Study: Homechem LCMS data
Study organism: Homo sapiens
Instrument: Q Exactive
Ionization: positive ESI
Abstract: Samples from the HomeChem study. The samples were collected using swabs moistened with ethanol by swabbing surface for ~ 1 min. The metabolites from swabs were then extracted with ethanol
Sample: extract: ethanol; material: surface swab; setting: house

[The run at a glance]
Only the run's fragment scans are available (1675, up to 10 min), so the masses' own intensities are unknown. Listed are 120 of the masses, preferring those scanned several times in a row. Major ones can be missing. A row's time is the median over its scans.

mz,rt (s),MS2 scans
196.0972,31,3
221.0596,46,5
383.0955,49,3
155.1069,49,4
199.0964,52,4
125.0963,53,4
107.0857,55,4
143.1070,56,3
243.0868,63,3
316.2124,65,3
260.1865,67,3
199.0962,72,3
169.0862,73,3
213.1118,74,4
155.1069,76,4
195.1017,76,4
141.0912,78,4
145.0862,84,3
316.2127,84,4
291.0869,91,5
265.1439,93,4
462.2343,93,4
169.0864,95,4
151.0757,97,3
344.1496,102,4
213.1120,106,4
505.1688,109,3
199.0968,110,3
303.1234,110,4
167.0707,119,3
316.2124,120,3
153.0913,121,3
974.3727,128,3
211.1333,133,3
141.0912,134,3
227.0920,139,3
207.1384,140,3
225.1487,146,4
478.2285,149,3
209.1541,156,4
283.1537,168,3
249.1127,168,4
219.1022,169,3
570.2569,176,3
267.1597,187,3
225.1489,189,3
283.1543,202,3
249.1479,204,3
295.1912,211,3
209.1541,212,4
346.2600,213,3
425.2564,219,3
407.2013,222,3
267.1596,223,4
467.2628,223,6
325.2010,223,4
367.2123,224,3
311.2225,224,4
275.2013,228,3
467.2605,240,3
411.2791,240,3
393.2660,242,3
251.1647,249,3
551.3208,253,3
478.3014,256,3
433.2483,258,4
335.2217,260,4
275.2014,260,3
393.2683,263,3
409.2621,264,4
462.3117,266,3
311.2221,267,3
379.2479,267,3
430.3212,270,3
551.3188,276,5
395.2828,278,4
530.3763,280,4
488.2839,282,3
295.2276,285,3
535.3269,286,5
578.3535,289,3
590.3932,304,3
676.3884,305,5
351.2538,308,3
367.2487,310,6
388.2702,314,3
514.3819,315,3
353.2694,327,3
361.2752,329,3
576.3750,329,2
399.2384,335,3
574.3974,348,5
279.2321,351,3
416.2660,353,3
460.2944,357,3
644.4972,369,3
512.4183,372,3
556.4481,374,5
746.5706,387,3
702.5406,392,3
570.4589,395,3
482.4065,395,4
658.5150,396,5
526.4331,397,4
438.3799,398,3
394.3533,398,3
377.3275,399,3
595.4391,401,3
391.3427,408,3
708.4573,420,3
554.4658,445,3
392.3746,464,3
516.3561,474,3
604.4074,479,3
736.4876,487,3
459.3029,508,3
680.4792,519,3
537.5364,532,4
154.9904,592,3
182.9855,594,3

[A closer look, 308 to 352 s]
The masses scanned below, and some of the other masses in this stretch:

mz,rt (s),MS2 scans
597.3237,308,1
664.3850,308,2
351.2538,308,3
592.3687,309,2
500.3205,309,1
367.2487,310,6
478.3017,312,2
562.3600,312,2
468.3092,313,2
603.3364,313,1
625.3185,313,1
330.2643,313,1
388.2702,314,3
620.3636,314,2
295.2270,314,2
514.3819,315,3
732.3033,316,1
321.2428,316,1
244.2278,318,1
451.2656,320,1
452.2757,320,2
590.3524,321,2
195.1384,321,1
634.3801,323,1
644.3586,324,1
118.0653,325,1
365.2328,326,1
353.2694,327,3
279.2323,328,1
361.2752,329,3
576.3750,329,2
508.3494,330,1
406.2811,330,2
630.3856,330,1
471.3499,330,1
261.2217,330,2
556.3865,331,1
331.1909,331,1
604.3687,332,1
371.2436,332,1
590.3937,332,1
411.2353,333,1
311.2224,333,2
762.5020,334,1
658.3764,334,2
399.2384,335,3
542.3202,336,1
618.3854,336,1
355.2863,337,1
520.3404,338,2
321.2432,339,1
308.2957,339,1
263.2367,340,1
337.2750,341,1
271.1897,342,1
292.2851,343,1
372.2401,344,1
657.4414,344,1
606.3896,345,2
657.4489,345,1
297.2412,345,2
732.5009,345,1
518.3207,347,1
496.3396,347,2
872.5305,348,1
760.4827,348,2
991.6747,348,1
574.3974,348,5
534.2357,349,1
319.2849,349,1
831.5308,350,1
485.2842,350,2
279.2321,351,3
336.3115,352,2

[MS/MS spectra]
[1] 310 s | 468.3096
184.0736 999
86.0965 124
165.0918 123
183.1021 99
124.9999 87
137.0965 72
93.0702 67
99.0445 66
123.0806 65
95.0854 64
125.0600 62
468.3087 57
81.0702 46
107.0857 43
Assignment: Composition C22H47NO7P+; not identified further. Estimated probability 1.00. Class: Glycerophospholipids.
Peaks: 81.0702 = C6H9+ | 86.0965 = C5H12N+ | 93.0702 = C7H9+ | 95.0854 = C7H11+ | 99.0445 = C5H7O2+ | 107.0857 = C8H11+ | 123.0806 = C8H11O+ | 124.9999 = C2H6O4P+ | 125.0600 = C7H9O2+ | 137.0965 = C9H13O+ | 165.0918 = C10H13O2+ | 183.1021 = C10H15O3+ | 184.0736 = C5H15NO4P+ | 468.3087 = precursor

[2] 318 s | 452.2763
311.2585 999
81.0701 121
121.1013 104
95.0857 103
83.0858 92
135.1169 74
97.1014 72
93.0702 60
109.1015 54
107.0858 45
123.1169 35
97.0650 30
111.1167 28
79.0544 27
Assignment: Level 3: LPE 16:1 | C21H42NO7P | [M+H]+.
Peaks: 81.0701 = C6H9+ | 83.0858 = C6H11+ | 93.0702 = C7H9+ | 95.0857 = C7H11+ | 97.1014 = C7H13+ | 107.0858 = C8H11+ | 109.1015 = C8H13+ | 135.1169 = C10H15+ | 311.2585 = C19H35O3+ (loss of C2H8NO4P)

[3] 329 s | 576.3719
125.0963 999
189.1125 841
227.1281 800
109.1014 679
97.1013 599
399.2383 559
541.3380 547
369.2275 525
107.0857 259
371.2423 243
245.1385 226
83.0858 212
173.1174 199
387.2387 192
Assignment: Tentative composition C29H54NO10+.
Peaks: 83.0858 = C6H11+ | 97.1013 = C7H13+ | 107.0857 = C8H11+ | 109.1014 = C8H13+ | 173.1174 = C9H17O3+ | 189.1125 = C9H17O4+ | 227.1281 = C12H19O4+ | 245.1385 = C12H21O5+ | 369.2275 = C20H33O6+ | 371.2423 = C20H35O6+ | 387.2387 = C20H35O7+ (loss of C9H19NO3) | 399.2383 = C21H35O7+ (loss of C8H19NO3) | 541.3380 = C29H49O9+ (loss of H2O + NH3)

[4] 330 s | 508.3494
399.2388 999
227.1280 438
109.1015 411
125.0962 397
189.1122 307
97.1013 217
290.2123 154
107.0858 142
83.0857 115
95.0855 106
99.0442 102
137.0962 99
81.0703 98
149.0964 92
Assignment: Tentative composition C25H50NO9+. Estimated probability 0.62.
Peaks: 81.0703 = C6H9+ | 83.0857 = C6H11+ | 95.0855 = C7H11+ | 97.1013 = C7H13+ | 99.0442 = C5H7O2+ | 107.0858 = C8H11+ | 109.1015 = C8H13+ | 137.0962 = C9H13O+ | 149.0964 = C10H13O+ | 189.1122 = C9H17O4+ | 227.1280 = C12H19O4+

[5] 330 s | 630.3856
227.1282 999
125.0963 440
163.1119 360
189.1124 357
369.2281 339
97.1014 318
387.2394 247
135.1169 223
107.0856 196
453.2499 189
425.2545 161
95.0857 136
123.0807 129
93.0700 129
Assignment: Ion C32H56NO11+, likely [M+NH4]+ of C32H52O11; structure open. Estimated probability 0.75.
Peaks: 93.0700 = C7H9+ | 95.0857 = C7H11+ | 97.1014 = C7H13+ | 107.0856 = C8H11+ | 123.0807 = C8H11O+ | 135.1169 = C10H15+ | 163.1119 = C11H15O+ | 189.1124 = C9H17O4+ | 227.1282 = C12H19O4+ | 369.2281 = C20H33O6+ | 387.2394 = C20H35O7+ | 425.2545 = C23H37O7+ | 453.2499 = C24H37O8+ (loss of C8H19NO3)

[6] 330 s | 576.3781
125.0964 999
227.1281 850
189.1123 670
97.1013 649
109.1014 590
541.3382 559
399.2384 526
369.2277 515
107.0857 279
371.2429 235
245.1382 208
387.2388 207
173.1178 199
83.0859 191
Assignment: Tentative composition C29H54NO10+.
Peaks: 83.0859 = C6H11+ | 97.1013 = C7H13+ | 107.0857 = C8H11+ | 109.1014 = C8H13+ | 173.1178 = C9H17O3+ | 189.1123 = C9H17O4+ | 227.1281 = C12H19O4+ | 245.1382 = C12H21O5+ | 369.2277 = C20H33O6+ | 371.2429 = C20H35O6+ | 387.2388 = C20H35O7+ (loss of C9H19NO3) | 399.2384 = C21H35O7+ (loss of C8H19NO3) | 541.3382 = C29H49O9+ (loss of H2O + NH3)

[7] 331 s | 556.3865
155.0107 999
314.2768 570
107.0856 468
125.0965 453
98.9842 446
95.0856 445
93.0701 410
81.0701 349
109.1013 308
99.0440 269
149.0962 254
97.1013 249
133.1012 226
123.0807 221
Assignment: Tentative composition C30H54NO8+. This ion alone may not settle the call. Estimated probability 0.72.
Peaks: 81.0701 = C6H9+ | 93.0701 = C7H9+ | 95.0856 = C7H11+ | 97.1013 = C7H13+ | 99.0440 = C5H7O2+ | 107.0856 = C8H11+ | 109.1013 = C8H13+ | 123.0807 = C8H11O+ | 133.1012 = C10H13+ | 149.0962 = C10H13O+

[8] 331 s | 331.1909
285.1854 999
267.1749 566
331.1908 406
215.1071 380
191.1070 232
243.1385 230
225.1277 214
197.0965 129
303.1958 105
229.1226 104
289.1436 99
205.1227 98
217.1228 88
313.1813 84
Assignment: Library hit: carnosol; C20H26O4; [M+H]+; CC(C)c1cc2c(c(O)c1O)C13CCCC(C)(C)C1CC2OC3=O. No standard was run, so an isomer is possible. Compound class: Prenol lipids.
Peaks: 191.1070 = C12H15O2+ (loss of C8H12O2) | 197.0965 = C14H13O+ (loss of C6H14O3) | 205.1227 = C13H17O2+ (loss of C7H10O2) | 215.1071 = C14H15O2+ (loss of C6H12O2) | 217.1228 = C14H17O2+ (loss of C6H10O2) | 225.1277 = C16H17O+ (loss of C4H10O3) | 229.1226 = C15H17O2+ (loss of C5H10O2) | 243.1385 = C16H19O2+ (loss of C4H8O2) | 267.1749 = C19H23O+ (loss of CH2O2 + H2O) | 285.1854 = C19H25O2+ (loss of CH2O2) | 289.1436 = C17H21O4+ (loss of C3H6) | 303.1958 = C19H27O3+ (loss of CO) | 313.1813 = C20H25O3+ (loss of H2O) | 331.1908 = precursor

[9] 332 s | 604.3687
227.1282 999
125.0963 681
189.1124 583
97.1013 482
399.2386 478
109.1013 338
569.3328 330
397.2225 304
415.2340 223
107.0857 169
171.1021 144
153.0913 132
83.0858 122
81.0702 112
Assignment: Tentative composition C30H54NO11+.
Peaks: 81.0702 = C6H9+ | 83.0858 = C6H11+ | 97.1013 = C7H13+ | 107.0857 = C8H11+ | 109.1013 = C8H13+ | 153.0913 = C9H13O2+ | 171.1021 = C9H15O3+ | 189.1124 = C9H17O4+ | 227.1282 = C12H19O4+ | 397.2225 = C21H33O7+ | 399.2386 = C21H35O7+ | 415.2340 = C21H35O8+ (loss of C9H19NO3) | 569.3328 = C30H49O10+ (loss of H2O + NH3)

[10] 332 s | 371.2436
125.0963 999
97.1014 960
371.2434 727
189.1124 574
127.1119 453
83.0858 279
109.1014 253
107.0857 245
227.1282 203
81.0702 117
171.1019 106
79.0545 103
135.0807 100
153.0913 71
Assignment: Ion C20H35O6+, likely [M+H]+ of C20H34O6; structure open. Estimated probability 0.81.
Peaks: 79.0545 = C6H7+ | 81.0702 = C6H9+ | 83.0858 = C6H11+ | 97.1014 = C7H13+ | 107.0857 = C8H11+ | 109.1014 = C8H13+ | 127.1119 = C8H15O+ | 153.0913 = C9H13O2+ | 171.1019 = C9H15O3+ | 189.1124 = C9H17O4+ (loss of C11H18O2) | 227.1282 = C12H19O4+ (loss of C8H16O2) | 371.2434 = precursor

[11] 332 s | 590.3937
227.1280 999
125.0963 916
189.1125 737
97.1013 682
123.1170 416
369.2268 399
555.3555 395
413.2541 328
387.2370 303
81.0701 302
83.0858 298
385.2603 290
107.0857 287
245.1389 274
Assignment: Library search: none. Candidate ion formulas, none certain: C30H56NO10+, score 0.17. Neutral losses: H2O + NH3 to 555.3555. By mass alone: 123.1170 C9H15+, 107.0857 C8H11+, 97.1013 C7H13+, 83.0858 C6H11+, 81.0701 C6H9+.

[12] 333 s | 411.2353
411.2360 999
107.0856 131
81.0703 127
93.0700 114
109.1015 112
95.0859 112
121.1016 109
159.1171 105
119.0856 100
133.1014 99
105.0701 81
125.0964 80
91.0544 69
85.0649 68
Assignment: Tentative composition C20H36NaO7+.
Peaks: 81.0703 = C6H9+ | 85.0649 = C5H9O+ | 91.0544 = C7H7+ | 93.0700 = C7H9+ | 95.0859 = C7H11+ | 105.0701 = C8H9+ | 107.0856 = C8H11+ | 109.1015 = C8H13+ | 119.0856 = C9H11+ | 133.1014 = C10H13+ | 159.1171 = C12H15+ | 411.2360 = precursor

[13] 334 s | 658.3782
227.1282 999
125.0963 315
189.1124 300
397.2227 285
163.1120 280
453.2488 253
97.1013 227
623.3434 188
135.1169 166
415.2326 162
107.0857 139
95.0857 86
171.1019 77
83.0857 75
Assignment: Tentative composition C33H56NO12+. This scan alone may not settle the call. Estimated probability 0.70.
Peaks: 83.0857 = C6H11+ | 95.0857 = C7H11+ | 97.1013 = C7H13+ | 107.0857 = C8H11+ | 135.1169 = C10H15+ | 163.1120 = C11H15O+ | 171.1019 = C9H15O3+ | 189.1124 = C9H17O4+ | 227.1282 = C12H19O4+ | 397.2227 = C21H33O7+ | 415.2326 = C21H35O8+ | 453.2488 = C24H37O8+ | 623.3434 = C33H51O11+ (loss of H2O + NH3)

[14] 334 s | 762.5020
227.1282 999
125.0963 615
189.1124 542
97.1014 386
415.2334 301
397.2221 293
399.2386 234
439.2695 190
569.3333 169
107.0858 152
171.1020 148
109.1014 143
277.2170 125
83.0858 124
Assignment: Ion C39H72NO13+, likely [M+NH4]+ of C39H68O13; structure open. Estimated probability 0.75.
Peaks: 83.0858 = C6H11+ | 97.1014 = C7H13+ | 107.0858 = C8H11+ | 109.1014 = C8H13+ | 171.1020 = C9H15O3+ | 189.1124 = C9H17O4+ | 227.1282 = C12H19O4+ | 277.2170 = C18H29O2+ | 397.2221 = C21H33O7+ | 399.2386 = C21H35O7+ | 415.2334 = C21H35O8+ | 439.2695 = C24H39O7+

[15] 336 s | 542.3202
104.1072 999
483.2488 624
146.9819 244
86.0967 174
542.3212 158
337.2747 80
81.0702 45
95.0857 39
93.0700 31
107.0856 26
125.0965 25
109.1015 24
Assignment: Ion C26H50NNaO7P+, likely [M+Na]+ of C26H50NO7P; structure open. Estimated probability 0.98. Class: Glycerophospholipids.
Peaks: 81.0702 = C6H9+ | 86.0967 = C5H12N+ | 104.1072 = C5H14NO+ | 146.9819 = C2H5NaO4P+ | 337.2747 = C21H37O3+ | 483.2488 = C23H41NaO7P+ (loss of C3H9N) | 542.3212 = precursor

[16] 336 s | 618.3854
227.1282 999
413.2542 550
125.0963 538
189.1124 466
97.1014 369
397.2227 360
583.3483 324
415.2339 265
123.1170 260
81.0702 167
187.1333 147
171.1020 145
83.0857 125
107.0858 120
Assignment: Tentative composition C31H56NO11+.
Peaks: 81.0702 = C6H9+ | 83.0857 = C6H11+ | 97.1014 = C7H13+ | 107.0858 = C8H11+ | 123.1170 = C9H15+ | 171.1020 = C9H15O3+ | 187.1333 = C10H19O3+ | 189.1124 = C9H17O4+ | 227.1282 = C12H19O4+ | 397.2227 = C21H33O7+ | 413.2542 = C22H37O7+ | 415.2339 = C21H35O8+ | 583.3483 = C31H51O10+ (loss of H2O + NH3)

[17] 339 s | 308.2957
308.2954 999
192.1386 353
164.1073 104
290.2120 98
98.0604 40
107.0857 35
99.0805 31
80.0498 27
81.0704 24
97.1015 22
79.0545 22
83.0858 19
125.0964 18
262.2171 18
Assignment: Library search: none. No formula scored well. By mass alone: 107.0857 C8H11+, 99.0805 C6H11O+, 98.0604 C5H8NO+, 97.1015 C7H13+, 83.0858 C6H11+, 81.0704 C6H9+, 80.0498 C5H6N+, 79.0545 C6H7+.

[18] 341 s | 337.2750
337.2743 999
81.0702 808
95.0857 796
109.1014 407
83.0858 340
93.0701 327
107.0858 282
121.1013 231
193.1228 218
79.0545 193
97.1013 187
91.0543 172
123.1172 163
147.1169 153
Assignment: Composition C21H37O3+; not identified further. Estimated probability 1.00.
Peaks: 79.0545 = C6H7+ | 81.0702 = C6H9+ | 83.0858 = C6H11+ | 91.0543 = C7H7+ | 93.0701 = C7H9+ | 95.0857 = C7H11+ | 97.1013 = C7H13+ | 107.0858 = C8H11+ | 109.1014 = C8H13+ | 123.1172 = C9H15+ | 147.1169 = C11H15+ (loss of C10H22O3) | 193.1228 = C12H17O2+ (loss of C9H20O) | 337.2743 = precursor

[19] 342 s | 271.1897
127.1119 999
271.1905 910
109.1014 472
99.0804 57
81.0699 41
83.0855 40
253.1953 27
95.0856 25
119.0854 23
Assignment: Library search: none. Candidate ion formulas, none certain: C15H27O4+, score 0.43. By mass alone: 127.1119 C8H15O+, 109.1014 C8H13+.

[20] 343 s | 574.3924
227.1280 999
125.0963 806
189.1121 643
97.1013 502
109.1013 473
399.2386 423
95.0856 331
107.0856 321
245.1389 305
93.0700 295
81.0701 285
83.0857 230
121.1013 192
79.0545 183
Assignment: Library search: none. No formula scored well. By mass alone: 109.1013 C8H13+, 107.0856 C8H11+, 97.1013 C7H13+, 95.0856 C7H11+, 93.0700 C7H9+, 83.0857 C6H11+, 81.0701 C6H9+, 79.0545 C6H7+.

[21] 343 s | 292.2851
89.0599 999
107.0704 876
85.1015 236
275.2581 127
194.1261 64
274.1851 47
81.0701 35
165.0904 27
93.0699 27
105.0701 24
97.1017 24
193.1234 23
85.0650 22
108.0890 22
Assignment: [M+NH4]+ of C16H34O3; a weak lead is 2-(2-dodecoxyethoxy)ethanol, CCCCCCCCCCCCOCCOCCO or something close to it. Estimated probability 0.53. Class: Organooxygen compounds.
Peaks: 85.1015 = C6H13+ | 107.0704 = C4H11O3+ (loss of C12H27N) | 275.2581 = C16H35O3+ (loss of NH3)

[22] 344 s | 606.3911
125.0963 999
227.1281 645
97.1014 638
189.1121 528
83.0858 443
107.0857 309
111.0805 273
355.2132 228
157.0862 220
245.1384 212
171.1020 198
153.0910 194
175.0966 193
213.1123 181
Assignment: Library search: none. Candidate ion formulas, none certain: C36H52N3O5+, score 0.24. By mass alone: 171.1020 C9H15O3+, 157.0862 C8H13O3+, 111.0805 C7H11O+, 107.0857 C8H11+, 97.1014 C7H13+, 83.0858 C6H11+.

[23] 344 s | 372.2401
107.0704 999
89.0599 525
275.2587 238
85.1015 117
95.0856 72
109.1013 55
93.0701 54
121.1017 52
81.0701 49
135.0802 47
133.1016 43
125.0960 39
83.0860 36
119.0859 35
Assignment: [M+NH4]+ of C16H34O6S; probably 2-(2-dodecoxyethoxy)ethyl hydrogen sulfate, CCCCCCCCCCCCOCCOCCOS(=O)(=O)O or a near isomer. Estimated probability 0.72. Class: Organic sulfuric acids and derivatives.
Peaks: 81.0701 = C6H9+ | 85.1015 = C6H13+ | 89.0599 = C4H9O2+ | 93.0701 = C7H9+ | 95.0856 = C7H11+ | 107.0704 = C4H11O3+ | 109.1013 = C8H13+ | 133.1016 = C10H13+ | 275.2587 = C16H35O3+ (loss of H3NO3S)

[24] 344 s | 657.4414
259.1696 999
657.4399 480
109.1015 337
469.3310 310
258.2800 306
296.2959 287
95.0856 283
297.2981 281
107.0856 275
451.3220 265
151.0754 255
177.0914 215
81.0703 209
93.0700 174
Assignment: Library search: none. No formula scored well. By mass alone: 109.1015 C8H13+, 107.0856 C8H11+, 95.0856 C7H11+, 93.0700 C7H9+, 81.0703 C6H9+.

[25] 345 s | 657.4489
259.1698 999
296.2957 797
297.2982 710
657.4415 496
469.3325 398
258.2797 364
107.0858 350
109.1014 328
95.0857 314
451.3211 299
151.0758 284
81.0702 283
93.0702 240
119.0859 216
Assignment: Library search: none. No formula scored well. By mass alone: 119.0859 C9H11+, 109.1014 C8H13+, 107.0858 C8H11+, 95.0857 C7H11+, 93.0702 C7H9+, 81.0702 C6H9+.

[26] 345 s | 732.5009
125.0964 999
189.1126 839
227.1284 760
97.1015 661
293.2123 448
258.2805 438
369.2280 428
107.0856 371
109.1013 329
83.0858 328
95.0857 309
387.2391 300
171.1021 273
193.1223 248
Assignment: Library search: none. No formula scored well. By mass alone: 171.1021 C9H15O3+, 109.1013 C8H13+, 107.0856 C8H11+, 97.1015 C7H13+, 95.0857 C7H11+, 83.0858 C6H11+.

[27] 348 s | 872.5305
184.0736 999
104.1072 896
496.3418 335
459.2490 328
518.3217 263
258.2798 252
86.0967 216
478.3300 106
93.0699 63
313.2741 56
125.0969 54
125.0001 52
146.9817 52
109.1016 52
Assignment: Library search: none. No formula scored well. By mass alone: 109.1016 C8H13+, 104.1072 C5H14NO+, 93.0699 C7H9+, 86.0967 C5H12N+. Possible markers: 104.1072 (choline).

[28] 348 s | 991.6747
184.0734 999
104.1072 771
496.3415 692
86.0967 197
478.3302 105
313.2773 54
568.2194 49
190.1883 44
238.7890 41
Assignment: Composition C48H101N2O14P2+; not identified further. Estimated probability 0.98. Class: Glycerophospholipids.
Peaks: 86.0967 = C5H12N+ | 104.1072 = C5H14NO+ | 184.0734 = C5H15NO4P+

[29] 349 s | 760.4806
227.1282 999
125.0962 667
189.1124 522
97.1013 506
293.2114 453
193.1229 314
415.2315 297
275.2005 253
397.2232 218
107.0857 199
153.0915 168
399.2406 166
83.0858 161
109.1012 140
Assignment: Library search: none. No formula scored well. By mass alone: 109.1012 C8H13+, 107.0857 C8H11+, 97.1013 C7H13+, 83.0858 C6H11+.

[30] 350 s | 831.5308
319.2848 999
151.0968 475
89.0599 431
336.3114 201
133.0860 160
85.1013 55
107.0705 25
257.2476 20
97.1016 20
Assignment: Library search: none. No formula scored well. By mass alone: 89.0599 C4H9O2+, 85.1013 C6H13+. Possible markers: 89.0599 (polyethylene glycol unit).

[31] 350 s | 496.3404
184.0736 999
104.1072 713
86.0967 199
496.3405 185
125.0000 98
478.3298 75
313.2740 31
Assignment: [M+H]+ of LPC 16:0, C24H50NO7P (rule-based lipid annotation).
Peaks: 86.0967 = C5H12N+ | 104.1072 = C5H14NO+ | 125.0000 = C2H6O4P+ | 184.0736 = C5H15NO4P+ | 478.3298 = C24H49NO6P+ (loss of H2O) | 496.3405 = precursor

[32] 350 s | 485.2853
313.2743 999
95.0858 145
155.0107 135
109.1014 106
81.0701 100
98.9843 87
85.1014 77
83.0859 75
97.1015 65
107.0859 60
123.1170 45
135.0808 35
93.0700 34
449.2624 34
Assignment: A weak lead: LPG 16:0, C22H45O9P, [M+H]+. Estimated probability 0.68.
Peaks: 81.0701 = C6H9+ | 83.0859 = C6H11+ | 85.1014 = C6H13+ | 95.0858 = C7H11+ | 97.1015 = C7H13+ | 98.9843 = H4O4P+ | 107.0859 = C8H11+ | 109.1014 = C8H13+ | 123.1170 = C9H15+ | 155.0107 = C3H8O5P+ | 313.2743 = C19H37O3+ (loss of C3H9O6P)

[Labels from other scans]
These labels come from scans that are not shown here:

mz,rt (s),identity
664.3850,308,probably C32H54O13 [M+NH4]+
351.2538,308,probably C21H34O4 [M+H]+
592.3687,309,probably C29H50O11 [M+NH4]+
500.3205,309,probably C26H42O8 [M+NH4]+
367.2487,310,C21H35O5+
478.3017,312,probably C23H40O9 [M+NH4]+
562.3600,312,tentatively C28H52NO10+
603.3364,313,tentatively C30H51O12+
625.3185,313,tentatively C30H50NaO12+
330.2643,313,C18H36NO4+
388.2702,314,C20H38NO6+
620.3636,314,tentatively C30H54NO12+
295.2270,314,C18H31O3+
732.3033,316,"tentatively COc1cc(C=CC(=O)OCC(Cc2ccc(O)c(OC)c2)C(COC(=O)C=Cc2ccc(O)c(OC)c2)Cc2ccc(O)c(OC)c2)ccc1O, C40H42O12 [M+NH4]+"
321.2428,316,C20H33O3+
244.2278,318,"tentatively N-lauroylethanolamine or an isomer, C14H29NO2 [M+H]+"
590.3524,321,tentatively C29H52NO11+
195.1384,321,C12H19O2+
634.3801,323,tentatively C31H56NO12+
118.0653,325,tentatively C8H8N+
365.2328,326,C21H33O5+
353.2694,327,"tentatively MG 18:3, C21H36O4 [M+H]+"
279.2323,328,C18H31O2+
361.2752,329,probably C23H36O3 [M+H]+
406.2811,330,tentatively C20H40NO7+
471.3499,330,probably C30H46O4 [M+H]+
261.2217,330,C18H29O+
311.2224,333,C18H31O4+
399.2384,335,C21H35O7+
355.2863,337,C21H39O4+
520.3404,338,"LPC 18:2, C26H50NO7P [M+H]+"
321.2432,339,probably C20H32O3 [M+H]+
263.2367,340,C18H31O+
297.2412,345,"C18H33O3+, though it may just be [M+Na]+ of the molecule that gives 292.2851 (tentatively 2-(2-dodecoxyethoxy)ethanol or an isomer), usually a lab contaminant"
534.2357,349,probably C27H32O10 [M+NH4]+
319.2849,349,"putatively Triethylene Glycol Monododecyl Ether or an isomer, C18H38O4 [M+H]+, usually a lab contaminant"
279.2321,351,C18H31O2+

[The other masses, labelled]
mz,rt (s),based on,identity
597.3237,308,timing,probably [M+Na]+ of the molecule that gives 592.3687 (C29H50O11)
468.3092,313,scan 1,C22H47NO7P+
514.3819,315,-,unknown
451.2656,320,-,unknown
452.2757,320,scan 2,"LPE 16:1, C21H42NO7P [M+H]+"
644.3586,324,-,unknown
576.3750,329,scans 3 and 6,tentatively C29H54NO10+
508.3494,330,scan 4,tentatively C25H50NO9+
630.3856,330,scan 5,probably C32H52O11 [M+NH4]+
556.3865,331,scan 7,tentatively C30H54NO8+
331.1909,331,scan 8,"putatively carnosol, C20H26O4 [M+H]+"
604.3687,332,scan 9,tentatively C30H54NO11+
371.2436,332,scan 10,probably C20H34O6 [M+H]+
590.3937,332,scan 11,unknown
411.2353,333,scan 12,tentatively C20H36NaO7+
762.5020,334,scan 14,probably C39H68O13 [M+NH4]+
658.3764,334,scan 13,tentatively C33H56NO12+
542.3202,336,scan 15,probably C26H50NO7P [M+Na]+
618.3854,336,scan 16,tentatively C31H56NO11+
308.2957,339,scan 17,unknown
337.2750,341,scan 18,C21H37O3+
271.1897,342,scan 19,unknown
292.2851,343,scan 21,"tentatively 2-(2-dodecoxyethoxy)ethanol or an isomer, C16H34O3 [M+NH4]+, usually a lab contaminant"
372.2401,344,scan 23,"likely 2-(2-dodecoxyethoxy)ethyl hydrogen sulfate or an isomer, C16H34O6S [M+NH4]+, usually a lab contaminant"
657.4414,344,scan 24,unknown
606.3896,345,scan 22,unknown
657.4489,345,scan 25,unknown
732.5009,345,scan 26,unknown
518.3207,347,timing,probably [M+Na]+ of the molecule that gives 496.3396 (LPC 16:0)
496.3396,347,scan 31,"LPC 16:0, C24H50NO7P [M+H]+"
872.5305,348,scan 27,unknown
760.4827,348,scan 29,unknown
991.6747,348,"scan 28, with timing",probably [2M+H]+ of the molecule that gives 496.3396 (LPC 16:0)
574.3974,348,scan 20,unknown
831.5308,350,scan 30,unknown
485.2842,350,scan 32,"tentatively LPG 16:0, C22H45O9P [M+H]+"
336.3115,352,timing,"probably [M+NH4]+ of the molecule that gives 319.2849 (putatively Triethylene Glycol Monododecyl Ether or an isomer), usually a lab contaminant"

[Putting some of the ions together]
- At 309 s, 2 masses probably come from one molecule, C29H50O11: 592.3687 [M+NH4]+ and 597.3237 [M+Na]+.
- At 347 s, 3 masses probably come from one molecule, LPC 16:0 (C24H50NO7P): 496.3396 [M+H]+, 518.3207 [M+Na]+ and 991.6747 [2M+H]+.
- At 349 s, 2 masses probably come from one molecule, putatively Triethylene Glycol Monododecyl Ether or an isomer (C18H38O4), usually a lab contaminant: 319.2849 [M+H]+ and 336.3115 [M+NH4]+.